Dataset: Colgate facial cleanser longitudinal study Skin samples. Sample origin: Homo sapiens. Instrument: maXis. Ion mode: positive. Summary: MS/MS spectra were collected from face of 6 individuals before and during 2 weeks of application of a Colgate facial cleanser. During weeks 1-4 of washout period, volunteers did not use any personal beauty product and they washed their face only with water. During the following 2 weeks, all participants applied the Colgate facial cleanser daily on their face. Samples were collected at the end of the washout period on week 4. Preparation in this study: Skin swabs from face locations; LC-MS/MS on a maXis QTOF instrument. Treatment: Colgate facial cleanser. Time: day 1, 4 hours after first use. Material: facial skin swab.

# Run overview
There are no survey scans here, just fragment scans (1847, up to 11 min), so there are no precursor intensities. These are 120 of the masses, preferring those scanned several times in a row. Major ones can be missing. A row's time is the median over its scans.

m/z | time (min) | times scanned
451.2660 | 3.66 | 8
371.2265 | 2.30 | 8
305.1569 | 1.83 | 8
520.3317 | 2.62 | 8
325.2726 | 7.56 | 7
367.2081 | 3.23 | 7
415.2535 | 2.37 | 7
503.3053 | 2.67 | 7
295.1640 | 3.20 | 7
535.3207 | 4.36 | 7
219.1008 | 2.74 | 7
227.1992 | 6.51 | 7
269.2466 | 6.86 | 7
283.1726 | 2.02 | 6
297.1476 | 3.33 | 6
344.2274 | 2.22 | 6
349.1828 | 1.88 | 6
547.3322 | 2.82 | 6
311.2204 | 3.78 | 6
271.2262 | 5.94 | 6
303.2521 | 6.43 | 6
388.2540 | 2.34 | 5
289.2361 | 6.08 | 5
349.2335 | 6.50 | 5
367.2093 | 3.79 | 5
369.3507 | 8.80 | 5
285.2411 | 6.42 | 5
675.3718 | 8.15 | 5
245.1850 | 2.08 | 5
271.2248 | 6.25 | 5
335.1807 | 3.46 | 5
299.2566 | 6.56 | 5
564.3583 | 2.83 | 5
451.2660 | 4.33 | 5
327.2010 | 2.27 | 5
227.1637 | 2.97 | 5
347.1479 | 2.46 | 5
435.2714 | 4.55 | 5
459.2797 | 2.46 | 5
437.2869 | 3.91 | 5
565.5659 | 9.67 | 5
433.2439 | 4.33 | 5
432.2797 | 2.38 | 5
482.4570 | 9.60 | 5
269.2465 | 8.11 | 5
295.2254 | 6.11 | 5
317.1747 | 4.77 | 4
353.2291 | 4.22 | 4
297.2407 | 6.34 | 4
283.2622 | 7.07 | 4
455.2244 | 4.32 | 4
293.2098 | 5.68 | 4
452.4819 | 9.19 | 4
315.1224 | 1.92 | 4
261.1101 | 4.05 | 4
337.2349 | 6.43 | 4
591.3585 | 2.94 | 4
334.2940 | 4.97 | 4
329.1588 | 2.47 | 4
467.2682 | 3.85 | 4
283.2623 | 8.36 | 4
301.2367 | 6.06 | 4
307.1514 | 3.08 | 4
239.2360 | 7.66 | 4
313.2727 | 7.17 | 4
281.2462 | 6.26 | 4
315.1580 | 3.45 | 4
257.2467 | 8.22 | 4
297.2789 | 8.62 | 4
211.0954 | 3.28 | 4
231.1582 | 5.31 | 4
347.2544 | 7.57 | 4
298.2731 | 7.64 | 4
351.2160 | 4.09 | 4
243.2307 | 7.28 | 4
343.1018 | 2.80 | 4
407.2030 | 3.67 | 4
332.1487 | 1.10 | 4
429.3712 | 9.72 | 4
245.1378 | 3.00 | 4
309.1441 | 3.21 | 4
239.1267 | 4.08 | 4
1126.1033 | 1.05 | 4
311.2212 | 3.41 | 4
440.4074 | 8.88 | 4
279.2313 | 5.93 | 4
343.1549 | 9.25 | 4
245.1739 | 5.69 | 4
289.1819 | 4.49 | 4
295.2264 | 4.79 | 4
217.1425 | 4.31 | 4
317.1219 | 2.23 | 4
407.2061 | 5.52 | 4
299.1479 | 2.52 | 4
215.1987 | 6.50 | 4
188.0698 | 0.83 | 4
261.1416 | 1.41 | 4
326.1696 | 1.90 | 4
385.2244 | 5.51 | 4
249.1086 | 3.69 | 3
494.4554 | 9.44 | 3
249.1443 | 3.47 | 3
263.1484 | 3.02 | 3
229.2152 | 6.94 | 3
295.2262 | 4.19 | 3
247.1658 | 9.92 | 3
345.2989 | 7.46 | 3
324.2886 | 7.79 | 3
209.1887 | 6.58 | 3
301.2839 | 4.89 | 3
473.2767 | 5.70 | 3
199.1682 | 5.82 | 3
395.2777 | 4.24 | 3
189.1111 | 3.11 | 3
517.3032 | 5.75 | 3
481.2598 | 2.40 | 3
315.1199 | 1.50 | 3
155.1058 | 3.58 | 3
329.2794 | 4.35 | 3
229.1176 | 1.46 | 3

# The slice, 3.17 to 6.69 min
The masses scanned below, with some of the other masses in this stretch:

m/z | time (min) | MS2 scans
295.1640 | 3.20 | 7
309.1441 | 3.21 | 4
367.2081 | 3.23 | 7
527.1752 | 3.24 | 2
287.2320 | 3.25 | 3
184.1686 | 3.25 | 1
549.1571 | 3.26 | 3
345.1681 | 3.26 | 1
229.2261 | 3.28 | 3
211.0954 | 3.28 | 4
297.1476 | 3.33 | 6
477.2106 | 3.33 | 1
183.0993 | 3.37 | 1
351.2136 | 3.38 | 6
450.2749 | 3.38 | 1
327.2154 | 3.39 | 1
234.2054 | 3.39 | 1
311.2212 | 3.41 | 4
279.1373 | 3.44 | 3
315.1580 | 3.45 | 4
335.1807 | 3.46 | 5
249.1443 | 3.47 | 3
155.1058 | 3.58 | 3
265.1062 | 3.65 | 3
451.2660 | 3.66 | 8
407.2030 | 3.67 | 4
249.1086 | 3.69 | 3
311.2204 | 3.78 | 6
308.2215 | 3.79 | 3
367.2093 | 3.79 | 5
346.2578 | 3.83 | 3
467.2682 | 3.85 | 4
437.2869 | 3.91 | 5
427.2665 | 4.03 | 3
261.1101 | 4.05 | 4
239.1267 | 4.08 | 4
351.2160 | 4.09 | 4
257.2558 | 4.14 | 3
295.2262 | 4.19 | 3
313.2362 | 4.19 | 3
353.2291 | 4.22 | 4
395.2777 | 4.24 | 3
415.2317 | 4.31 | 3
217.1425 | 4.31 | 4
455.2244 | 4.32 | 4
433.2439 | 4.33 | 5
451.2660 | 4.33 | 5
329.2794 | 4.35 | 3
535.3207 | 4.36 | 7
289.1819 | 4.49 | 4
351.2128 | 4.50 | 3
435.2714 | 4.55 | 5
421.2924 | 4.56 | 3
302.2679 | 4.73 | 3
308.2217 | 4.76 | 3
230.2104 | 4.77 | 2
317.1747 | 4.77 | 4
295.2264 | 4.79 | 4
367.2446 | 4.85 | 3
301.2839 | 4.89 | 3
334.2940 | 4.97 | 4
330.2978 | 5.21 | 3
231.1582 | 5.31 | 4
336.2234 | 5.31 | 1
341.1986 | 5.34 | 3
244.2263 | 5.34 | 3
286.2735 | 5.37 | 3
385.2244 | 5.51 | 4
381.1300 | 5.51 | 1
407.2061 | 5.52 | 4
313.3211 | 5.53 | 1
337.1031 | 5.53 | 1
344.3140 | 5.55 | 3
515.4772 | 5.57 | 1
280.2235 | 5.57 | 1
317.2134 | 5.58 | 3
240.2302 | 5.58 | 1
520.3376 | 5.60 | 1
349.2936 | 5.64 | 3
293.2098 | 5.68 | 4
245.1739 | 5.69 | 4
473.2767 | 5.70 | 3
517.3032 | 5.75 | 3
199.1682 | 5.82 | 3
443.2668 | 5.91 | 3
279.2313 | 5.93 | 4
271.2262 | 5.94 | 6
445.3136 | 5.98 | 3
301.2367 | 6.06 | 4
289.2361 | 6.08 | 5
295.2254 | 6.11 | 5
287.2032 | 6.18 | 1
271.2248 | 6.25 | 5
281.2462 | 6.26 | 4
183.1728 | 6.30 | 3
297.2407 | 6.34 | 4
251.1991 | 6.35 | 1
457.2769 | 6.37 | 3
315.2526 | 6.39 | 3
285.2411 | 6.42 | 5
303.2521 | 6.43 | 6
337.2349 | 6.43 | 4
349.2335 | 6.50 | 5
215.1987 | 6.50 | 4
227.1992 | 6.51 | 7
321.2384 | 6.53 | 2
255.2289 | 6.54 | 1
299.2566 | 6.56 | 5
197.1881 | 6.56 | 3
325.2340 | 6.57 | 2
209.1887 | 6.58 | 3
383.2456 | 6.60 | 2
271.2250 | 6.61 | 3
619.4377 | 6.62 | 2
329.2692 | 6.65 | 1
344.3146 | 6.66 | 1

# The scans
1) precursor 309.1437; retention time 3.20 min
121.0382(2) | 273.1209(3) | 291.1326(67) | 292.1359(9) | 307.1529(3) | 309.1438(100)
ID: C15H21N2O5+; most likely C15H20N2O5 as [M+H]+. No structure assigned.
Peaks:
- 273.1209: C15H17N2O3+
- 291.1326: C15H19N2O4+
- 309.1438: C15H21N2O5+ (precursor)

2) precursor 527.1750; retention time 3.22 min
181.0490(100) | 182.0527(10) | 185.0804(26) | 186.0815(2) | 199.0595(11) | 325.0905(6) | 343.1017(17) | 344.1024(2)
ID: Tentatively COc1cc(C(=O)OCC2OC(Oc3cc(OC)c(OC)c(OC)c3)C(O)C(O)C2O)cc(OC)c1O or a related isomer (C24H30O13, [M+H]+). Class: Tannins.
Possible structures for C24H30O13 [M+H]+ (probability):
- COc1cc(C(=O)OCC2OC(Oc3cc(OC)c(OC)c(OC)c3)C(O)C(O)C2O)cc(OC)c1O: 12%
- COc1cc(OC)c(OC2OC(COC(=O)c3cc(OC)c(O)c(OC)c3)C(O)C(O)C2O)c(OC)c1 (in silico): 4%
- not listed: 84%
Peaks:
- 181.0490: C9H9O4+
- 185.0804: C9H13O4+
- 199.0595: C9H11O5+
- 325.0905: C15H17O8+
- 343.1017: C15H19O9+

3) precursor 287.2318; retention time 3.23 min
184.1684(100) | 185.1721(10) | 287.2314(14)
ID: C15H31N2O3+; most likely C15H30N2O3 as [M+H]+. No structure assigned. Class: Carboxylic acids and derivatives.
Peaks:
- 184.1684: C11H22NO+
- 287.2314: C15H31N2O3+ (precursor)

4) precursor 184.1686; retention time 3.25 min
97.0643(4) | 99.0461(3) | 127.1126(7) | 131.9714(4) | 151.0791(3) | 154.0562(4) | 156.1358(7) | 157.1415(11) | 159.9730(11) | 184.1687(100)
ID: Ion formula C11H22NO+; adduct and structure open. A better scan would help confirm this.

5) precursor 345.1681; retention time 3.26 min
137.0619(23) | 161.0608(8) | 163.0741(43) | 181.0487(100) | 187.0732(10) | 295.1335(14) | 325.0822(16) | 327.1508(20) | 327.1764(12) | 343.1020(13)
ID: C20H25O5+; most likely C20H24O5 as [M+H]+. No structure assigned.
Possible structures for C20H24O5 [M+H]+ (probability):
- 3,4-Divanillyltetrahydrofuran, COc1cc(CC2COCC2Cc2ccc(O)c(OC)c2)ccc1O: 10%
- not listed: 90%
Peaks:
- 163.0741: C10H11O2+
- 181.0487: C9H9O4+
- 187.0732: C12H11O2+
- 295.1335: C19H19O3+

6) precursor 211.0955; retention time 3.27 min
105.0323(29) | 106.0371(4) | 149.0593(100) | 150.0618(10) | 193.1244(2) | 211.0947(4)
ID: [M+H]+ of C11H14O4, probably 2-(2-Hydroxyethoxy)ethyl benzoate, O=C(OCCOCCO)c1ccccc1. Class: Benzene and substituted derivatives.
Possible structures for C11H14O4 [M+H]+ (probability):
- 2-(2-Hydroxyethoxy)ethyl benzoate, O=C(OCCOCCO)c1ccccc1: 76%
- not listed: 24%
Peaks:
- 105.0323: C7H5O+ benzoyl
- 149.0593: C9H9O2+ (*CCOC(=O)c1ccccc1)
- 211.0947: C11H15O4+ (precursor)

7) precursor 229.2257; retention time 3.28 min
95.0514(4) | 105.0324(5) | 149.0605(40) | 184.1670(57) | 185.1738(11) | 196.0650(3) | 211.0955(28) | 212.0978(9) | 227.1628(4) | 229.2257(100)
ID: Ion formula C13H29N2O+; adduct and structure open. Much of the strong signal is not assigned to this ion.

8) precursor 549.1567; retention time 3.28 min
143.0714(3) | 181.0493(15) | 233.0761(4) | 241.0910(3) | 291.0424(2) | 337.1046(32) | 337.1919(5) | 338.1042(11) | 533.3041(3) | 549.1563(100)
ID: Elutes with scan 2, and together they fit one molecule, C24H30O13, as [M+H]+ there and [M+Na]+ here. That would make the ion C24H30NaO13+.
Peaks:
- 181.0493: C9H9O4+
- 233.0761: C11H14NaO4+
- 241.0910: C8H17O8+
- 337.1046: C18H18NaO5+
- 549.1563: C24H30NaO13+ (precursor)

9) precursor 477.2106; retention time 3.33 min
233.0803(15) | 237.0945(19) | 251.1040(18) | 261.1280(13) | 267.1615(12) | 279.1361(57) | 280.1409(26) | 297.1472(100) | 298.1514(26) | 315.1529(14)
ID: Tentative composition C25H33O9+.
Peaks:
- 233.0803: C13H13O4+
- 237.0945: C9H17O7+
- 251.1040: C17H15O2+
- 261.1280: C19H17O+
- 279.1361: C19H19O2+
- 297.1472: C19H21O3+

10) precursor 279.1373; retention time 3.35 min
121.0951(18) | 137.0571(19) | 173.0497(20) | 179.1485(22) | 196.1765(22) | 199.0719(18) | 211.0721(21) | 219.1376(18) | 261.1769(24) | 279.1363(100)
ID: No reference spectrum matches. No confident formula.

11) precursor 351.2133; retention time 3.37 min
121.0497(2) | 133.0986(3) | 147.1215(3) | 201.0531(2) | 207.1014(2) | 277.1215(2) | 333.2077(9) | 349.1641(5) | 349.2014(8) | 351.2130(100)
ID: Tentative composition C20H31O5+. A better scan would help confirm this.

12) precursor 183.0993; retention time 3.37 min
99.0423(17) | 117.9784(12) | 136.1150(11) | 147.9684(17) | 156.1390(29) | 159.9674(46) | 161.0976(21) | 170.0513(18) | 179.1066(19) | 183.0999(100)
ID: Likely inorganic or metal-containing ion. A better scan would help confirm this.

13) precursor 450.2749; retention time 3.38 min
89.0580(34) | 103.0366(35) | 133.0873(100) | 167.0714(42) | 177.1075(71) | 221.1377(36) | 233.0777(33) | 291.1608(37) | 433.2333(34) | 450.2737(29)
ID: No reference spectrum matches. No confident formula. Low-mass fragments fit 89.0580 C4H9O2+. Possible markers: 89.0580 (polyethylene glycol unit).

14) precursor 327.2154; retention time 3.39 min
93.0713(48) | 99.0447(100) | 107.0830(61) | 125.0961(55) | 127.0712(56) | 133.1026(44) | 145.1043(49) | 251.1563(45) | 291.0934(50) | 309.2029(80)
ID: Tentative composition C18H31O5+. Much of the strong signal is not assigned to this ion.

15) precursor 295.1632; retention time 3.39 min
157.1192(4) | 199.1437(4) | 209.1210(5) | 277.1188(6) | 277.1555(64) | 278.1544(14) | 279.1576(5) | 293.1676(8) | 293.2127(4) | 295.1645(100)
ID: C15H23N2O4+; most likely C15H22N2O4 as [M+H]+. No structure assigned. A better scan would help confirm this.
Peaks:
- 199.1437: C10H19N2O2+
- 277.1555: C15H21N2O3+
- 295.1645: C15H23N2O4+ (precursor)

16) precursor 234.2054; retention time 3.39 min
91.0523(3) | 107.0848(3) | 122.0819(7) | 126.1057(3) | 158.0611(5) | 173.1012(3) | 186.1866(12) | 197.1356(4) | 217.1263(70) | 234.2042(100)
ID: Ion formula C12H28NO3+; adduct and structure open. A better scan would help confirm this.

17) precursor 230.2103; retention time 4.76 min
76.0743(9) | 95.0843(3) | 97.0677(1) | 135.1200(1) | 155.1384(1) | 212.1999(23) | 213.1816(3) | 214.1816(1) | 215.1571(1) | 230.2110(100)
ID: C13H28NO2+; most likely C13H27NO2 as [M+H]+. No structure assigned. Class: Fatty Acyls.
Possible structures for C13H27NO2 [M+H]+ (probability):
- N-(2-hydroxypropyl)decanamide, CCCCCCCCCC(=O)NCC(C)O: 51%
- not listed: 49%
Peaks:
- 76.0743: C3H10NO+
- 95.0843: C7H11+
- 212.1999: C13H26NO+
- 230.2110: C13H28NO2+ (precursor)

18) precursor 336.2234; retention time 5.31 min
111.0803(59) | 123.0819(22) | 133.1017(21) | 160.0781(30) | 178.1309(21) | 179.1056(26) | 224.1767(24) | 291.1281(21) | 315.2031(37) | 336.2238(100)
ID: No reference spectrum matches. No confident formula. Low-mass fragments fit 133.1017 C10H13+.

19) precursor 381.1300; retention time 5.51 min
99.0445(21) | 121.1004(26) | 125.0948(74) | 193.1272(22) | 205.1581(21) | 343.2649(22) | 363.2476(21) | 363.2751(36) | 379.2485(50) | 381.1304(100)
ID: Tentative composition C20H22NaO6+. A better scan would help confirm this.

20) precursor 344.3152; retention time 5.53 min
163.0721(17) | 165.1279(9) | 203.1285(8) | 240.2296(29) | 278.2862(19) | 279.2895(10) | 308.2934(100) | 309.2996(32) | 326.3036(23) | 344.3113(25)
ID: C20H42NO3+; most likely C20H41NO3 as [M+H]+. No structure assigned.
Peaks:
- 165.1279: C11H17O+
- 240.2296: C15H30NO+
- 308.2934: C20H38NO+
- 326.3036: C20H40NO2+
- 344.3113: C20H42NO3+ (precursor)

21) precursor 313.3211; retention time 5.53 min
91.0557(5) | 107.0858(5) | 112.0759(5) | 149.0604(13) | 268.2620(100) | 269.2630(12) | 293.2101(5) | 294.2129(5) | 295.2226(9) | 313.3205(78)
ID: C19H41N2O+; most likely C19H40N2O as [M+H]+. No structure assigned. A better scan would help confirm this.
Possible structures for C19H40N2O [M+H]+ (probability):
- N-[3-(dimethylamino)propyl]tetradecanamide, CCCCCCCCCCCCCC(=O)NCCCN(C)C: 11%
- not listed: 89%
Peaks:
- 107.0858: C8H11+
- 112.0759: C6H10NO+
- 268.2620: C17H34NO+
- 313.3205: C19H41N2O+ (precursor)

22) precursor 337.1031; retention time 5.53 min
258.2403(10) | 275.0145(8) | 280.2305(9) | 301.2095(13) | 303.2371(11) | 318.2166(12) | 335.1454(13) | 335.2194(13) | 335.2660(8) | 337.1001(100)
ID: Tentative composition C18H18NaO5+. Another ion of the same compound would help confirm this.

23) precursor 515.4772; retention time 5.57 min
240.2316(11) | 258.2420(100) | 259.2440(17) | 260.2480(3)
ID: Ion formula C30H63N2O4+; adduct and structure open.
Peaks:
- 240.2316: C15H30NO+
- 258.2420: C15H32NO2+

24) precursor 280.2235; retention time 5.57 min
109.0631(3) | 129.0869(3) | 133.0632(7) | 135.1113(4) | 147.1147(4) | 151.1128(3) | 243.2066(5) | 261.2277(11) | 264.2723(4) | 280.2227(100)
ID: Ion formula C15H31NNaO2+; adduct and structure open. Another ion of the same compound would help confirm this.

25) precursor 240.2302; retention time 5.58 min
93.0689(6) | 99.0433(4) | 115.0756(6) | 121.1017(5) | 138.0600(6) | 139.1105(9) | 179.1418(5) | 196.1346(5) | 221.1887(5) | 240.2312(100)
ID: Tentative composition C15H30NO+. Another ion of the same compound would help confirm this.

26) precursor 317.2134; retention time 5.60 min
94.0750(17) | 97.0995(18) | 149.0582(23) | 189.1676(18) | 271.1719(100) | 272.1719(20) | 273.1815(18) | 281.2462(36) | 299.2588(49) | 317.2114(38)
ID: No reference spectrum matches. No confident formula. Precursor loses C2H6O to 271.1719. Low-mass fragments fit 97.0995 C7H13+.

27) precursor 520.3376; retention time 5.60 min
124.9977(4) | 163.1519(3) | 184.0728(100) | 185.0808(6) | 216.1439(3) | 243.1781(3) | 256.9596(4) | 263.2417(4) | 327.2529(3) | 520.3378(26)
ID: A weak lead: LPC 18:2, C26H50NO7P, [M+H]+.
Peaks:
- 184.0728: C5H15NO4P+
- 185.0808: C9H13O4+
- 520.3378: C26H51NO7P+ (precursor)

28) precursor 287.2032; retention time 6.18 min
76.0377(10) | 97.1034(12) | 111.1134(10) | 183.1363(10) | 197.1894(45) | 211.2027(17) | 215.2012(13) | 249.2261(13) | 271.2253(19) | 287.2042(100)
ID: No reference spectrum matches. No confident formula. Low-mass fragments fit 76.0377 C2H6NO2+.

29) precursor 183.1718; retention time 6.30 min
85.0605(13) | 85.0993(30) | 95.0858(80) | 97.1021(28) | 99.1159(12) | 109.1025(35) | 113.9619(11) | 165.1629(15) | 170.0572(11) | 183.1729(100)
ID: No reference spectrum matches. No confident formula. Low-mass fragments fit 165.1629 C12H21+, 99.1159 C7H15+.

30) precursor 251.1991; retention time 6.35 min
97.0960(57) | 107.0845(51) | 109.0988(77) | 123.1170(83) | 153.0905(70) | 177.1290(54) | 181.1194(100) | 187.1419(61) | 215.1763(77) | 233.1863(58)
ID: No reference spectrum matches. No confident formula. Precursor loses 2 H2O to 215.1763. Low-mass fragments fit 123.1170 C9H15+.

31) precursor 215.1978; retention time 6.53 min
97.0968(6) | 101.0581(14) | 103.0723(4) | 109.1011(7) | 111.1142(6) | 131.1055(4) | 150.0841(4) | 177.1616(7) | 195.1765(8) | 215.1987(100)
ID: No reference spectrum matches. No confident formula.

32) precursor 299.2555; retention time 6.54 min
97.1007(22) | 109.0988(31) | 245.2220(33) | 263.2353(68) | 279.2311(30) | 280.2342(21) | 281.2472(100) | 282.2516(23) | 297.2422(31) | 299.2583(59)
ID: Ion formula C18H35O3+; adduct and structure open. A better scan would help confirm this.

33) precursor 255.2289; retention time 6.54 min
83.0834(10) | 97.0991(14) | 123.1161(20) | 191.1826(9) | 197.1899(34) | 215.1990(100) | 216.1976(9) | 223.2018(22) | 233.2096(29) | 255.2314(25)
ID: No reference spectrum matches. No confident formula. Precursor loses CH4O to 223.2018.

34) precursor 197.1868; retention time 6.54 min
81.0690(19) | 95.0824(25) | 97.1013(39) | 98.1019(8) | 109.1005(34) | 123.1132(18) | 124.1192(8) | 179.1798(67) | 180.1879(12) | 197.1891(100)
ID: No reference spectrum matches. No confident formula.

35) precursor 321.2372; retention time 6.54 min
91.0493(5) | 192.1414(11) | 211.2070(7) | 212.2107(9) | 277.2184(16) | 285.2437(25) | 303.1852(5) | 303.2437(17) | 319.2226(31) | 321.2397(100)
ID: Tentative composition C18H34NaO3+. A better scan would help confirm this.

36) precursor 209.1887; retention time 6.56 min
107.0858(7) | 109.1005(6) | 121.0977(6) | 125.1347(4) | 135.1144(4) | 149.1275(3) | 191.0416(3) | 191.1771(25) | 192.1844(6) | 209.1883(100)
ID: C14H25O+; most likely C14H26O2 as [M+H-H2O]+. No structure assigned. A better scan would help confirm this.
Peaks:
- 107.0858: C8H11+
- 109.1005: C8H13+
- 191.1771: C14H23+
- 209.1883: C14H25O+ (precursor)

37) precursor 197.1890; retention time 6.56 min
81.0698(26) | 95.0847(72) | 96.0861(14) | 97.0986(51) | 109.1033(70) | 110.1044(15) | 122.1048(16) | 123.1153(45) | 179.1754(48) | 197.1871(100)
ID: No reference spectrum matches. No confident formula. Low-mass fragments fit 81.0698 C6H9+.

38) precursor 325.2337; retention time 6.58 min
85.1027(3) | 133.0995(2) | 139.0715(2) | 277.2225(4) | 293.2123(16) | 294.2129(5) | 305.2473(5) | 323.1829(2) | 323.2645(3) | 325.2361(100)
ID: Ion formula C19H33O4+; adduct and structure open. A better scan would help confirm this.

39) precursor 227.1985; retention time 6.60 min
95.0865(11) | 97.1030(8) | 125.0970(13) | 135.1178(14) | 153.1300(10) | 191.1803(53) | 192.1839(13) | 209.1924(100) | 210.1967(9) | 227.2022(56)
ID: Appears at about the same time as scan 36, and together they fit one molecule, C14H26O2, as [M+H-H2O]+ there and [M+H]+ here. From this scan alone: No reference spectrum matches. No confident formula.

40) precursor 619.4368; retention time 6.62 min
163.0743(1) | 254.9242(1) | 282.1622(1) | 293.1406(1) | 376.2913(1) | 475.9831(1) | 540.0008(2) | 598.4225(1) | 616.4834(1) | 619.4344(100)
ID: Tentative composition C31H64NaO10+. Another ion of the same compound would help confirm this.

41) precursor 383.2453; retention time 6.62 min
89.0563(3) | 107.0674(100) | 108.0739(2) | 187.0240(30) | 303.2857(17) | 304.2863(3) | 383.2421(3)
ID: Ion formula C18H39O6S+; adduct and structure open. A better scan would help confirm this. Much of the strong signal is not assigned to this ion.

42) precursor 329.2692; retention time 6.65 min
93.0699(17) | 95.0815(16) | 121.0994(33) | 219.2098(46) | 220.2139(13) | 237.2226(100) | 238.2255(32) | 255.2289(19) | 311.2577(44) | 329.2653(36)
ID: Ion formula C19H37O4+; adduct and structure open. A better scan would help confirm this.

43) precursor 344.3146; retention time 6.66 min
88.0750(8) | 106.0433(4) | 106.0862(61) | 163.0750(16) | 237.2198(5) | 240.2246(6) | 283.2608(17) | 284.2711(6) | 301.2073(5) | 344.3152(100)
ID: A weak lead: FA 16:0 amide of diethanolamine, C20H41NO3, [M+H]+.
Peaks:
- 88.0750: C4H10NO+
- 106.0862: C4H12NO2+
- 283.2608: C18H35O2+
- 344.3152: C20H42NO3+ (precursor)

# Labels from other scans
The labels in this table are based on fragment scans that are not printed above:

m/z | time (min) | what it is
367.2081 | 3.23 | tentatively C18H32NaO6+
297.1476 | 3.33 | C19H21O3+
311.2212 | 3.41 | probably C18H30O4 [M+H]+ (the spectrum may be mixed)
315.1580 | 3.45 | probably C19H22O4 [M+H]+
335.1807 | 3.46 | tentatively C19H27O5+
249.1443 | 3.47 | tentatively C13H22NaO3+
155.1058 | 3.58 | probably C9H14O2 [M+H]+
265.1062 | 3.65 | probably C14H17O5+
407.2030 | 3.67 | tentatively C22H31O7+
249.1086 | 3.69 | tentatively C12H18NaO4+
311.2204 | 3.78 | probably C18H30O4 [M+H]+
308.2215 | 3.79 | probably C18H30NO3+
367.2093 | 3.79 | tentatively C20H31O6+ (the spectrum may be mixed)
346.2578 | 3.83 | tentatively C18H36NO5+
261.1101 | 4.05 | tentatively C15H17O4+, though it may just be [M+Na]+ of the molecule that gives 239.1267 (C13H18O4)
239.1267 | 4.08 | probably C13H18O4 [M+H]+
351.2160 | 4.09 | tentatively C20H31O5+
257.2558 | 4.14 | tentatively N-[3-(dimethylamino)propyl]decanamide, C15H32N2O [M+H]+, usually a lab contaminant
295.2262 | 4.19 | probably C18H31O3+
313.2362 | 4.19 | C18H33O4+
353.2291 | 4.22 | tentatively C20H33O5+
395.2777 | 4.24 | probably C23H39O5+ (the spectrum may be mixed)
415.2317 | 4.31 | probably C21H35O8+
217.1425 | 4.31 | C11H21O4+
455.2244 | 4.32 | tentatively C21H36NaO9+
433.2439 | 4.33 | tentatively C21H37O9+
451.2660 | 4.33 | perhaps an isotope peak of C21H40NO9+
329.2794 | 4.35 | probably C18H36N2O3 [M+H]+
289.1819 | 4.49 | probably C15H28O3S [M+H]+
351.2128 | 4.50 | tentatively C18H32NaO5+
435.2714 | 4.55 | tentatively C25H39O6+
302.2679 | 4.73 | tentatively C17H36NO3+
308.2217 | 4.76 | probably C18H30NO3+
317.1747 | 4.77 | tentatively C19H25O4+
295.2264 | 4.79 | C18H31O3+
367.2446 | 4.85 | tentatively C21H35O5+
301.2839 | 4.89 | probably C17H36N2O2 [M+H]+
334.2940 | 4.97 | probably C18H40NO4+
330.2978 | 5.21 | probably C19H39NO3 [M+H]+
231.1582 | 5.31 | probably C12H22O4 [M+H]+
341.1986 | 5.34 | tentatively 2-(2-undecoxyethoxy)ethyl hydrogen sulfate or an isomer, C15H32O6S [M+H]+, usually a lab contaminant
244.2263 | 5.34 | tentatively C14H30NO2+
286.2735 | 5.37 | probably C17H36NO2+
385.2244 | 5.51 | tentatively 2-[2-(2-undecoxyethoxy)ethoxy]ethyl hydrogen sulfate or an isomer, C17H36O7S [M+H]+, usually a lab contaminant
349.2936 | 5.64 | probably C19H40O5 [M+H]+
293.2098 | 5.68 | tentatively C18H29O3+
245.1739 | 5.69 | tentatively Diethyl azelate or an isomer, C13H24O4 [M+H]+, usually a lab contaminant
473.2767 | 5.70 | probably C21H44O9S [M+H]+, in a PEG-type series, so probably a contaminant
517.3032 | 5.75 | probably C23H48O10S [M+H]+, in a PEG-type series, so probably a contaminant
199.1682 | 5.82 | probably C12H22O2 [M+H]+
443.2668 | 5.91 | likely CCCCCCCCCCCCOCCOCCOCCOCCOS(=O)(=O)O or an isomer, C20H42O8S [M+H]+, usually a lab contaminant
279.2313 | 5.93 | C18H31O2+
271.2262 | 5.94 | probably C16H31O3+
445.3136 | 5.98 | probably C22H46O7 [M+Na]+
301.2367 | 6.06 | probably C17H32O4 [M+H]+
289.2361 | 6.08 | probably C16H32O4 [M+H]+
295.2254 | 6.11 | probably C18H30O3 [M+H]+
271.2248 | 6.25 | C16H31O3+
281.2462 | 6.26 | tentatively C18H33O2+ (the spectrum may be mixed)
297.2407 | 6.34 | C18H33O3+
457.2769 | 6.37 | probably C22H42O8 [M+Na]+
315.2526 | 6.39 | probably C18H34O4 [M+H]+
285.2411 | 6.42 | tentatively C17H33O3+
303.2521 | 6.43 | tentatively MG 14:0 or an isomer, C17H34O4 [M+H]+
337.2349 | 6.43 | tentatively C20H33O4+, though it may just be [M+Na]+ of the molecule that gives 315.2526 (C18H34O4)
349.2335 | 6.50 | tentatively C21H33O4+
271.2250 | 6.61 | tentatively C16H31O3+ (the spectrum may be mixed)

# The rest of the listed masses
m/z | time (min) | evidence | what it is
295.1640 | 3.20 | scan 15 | probably C15H22N2O4 [M+H]+
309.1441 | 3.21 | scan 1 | probably C15H20N2O5 [M+H]+
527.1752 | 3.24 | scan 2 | tentatively COc1cc(C(=O)OCC2OC(Oc3cc(OC)c(OC)c(OC)c3)C(O)C(O)C2O)cc(OC)c1O or an isomer, C24H30O13 [M+H]+
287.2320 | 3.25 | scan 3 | probably C15H30N2O3 [M+H]+
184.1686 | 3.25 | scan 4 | probably C11H22NO+
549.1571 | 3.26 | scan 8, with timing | probably [M+Na]+ of the molecule that gives 527.1752 (C24H30O13)
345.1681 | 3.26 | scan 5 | probably C20H24O5 [M+H]+
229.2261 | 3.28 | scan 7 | probably C13H29N2O+ (the spectrum may be mixed)
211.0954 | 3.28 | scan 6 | likely 2-(2-Hydroxyethoxy)ethyl benzoate, C11H14O4 [M+H]+, usually a lab contaminant
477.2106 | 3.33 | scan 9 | tentatively C25H33O9+
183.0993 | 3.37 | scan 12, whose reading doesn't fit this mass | unassigned
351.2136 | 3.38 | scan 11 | tentatively C20H31O5+
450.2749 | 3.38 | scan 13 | unassigned
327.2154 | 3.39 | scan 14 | tentatively C18H31O5+ (the spectrum may be mixed)
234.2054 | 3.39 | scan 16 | probably C12H28NO3+
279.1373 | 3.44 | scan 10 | unassigned
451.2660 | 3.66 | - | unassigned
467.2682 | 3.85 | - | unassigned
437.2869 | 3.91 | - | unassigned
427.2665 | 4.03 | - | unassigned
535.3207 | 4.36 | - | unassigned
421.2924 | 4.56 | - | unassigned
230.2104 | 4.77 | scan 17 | probably C13H27NO2 [M+H]+
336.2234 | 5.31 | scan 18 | unassigned
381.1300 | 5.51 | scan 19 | tentatively C20H22NaO6+
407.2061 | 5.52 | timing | probably [M+Na]+ of the molecule that gives 385.2244 (C17H36O7S), usually a lab contaminant
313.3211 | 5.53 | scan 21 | probably C19H40N2O [M+H]+
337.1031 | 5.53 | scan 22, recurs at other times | tentatively C18H18NaO5+ (perhaps background, or a peak's tail)
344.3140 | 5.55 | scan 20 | probably C20H41NO3 [M+H]+
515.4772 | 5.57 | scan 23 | C30H63N2O4+
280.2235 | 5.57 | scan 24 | probably C15H31NNaO2+
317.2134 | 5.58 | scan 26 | unassigned
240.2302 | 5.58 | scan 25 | tentatively C15H30NO+
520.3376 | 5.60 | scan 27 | tentatively LPC 18:2, C26H50NO7P [M+H]+
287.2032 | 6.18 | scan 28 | unassigned
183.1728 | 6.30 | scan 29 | unassigned
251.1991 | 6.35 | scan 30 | unassigned
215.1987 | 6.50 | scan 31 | unassigned
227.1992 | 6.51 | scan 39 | unassigned
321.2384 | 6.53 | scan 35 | tentatively C18H34NaO3+
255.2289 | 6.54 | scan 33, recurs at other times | unassigned (perhaps background, or a peak's tail)
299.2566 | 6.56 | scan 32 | probably C18H35O3+
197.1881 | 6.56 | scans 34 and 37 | unassigned
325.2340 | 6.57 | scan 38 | probably C19H33O4+
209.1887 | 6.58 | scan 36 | probably C14H26O2 [M+H-H2O]+
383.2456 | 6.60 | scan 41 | probably C18H39O6S+ (the spectrum may be mixed)
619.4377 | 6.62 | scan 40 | tentatively C31H64NaO10+
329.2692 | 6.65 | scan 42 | probably C19H37O4+
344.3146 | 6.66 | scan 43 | tentatively FA 16:0 amide of diethanolamine, C20H41NO3 [M+H]+, usually a lab contaminant

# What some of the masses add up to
- At 3.24 min, 2 masses probably come from one molecule, tentatively COc1cc(C(=O)OCC2OC(Oc3cc(OC)c(OC)c(OC)c3)C(O)C(O)C2O)cc(OC)c1O or an isomer (C24H30O13): 527.1752 [M+H]+ and 549.1571 [M+Na]+.
- At 5.51 min, 2 masses probably come from one molecule, tentatively 2-[2-(2-undecoxyethoxy)ethoxy]ethyl hydrogen sulfate or an isomer (C17H36O7S), usually a lab contaminant: 385.2244 [M+H]+ and 407.2061 [M+Na]+.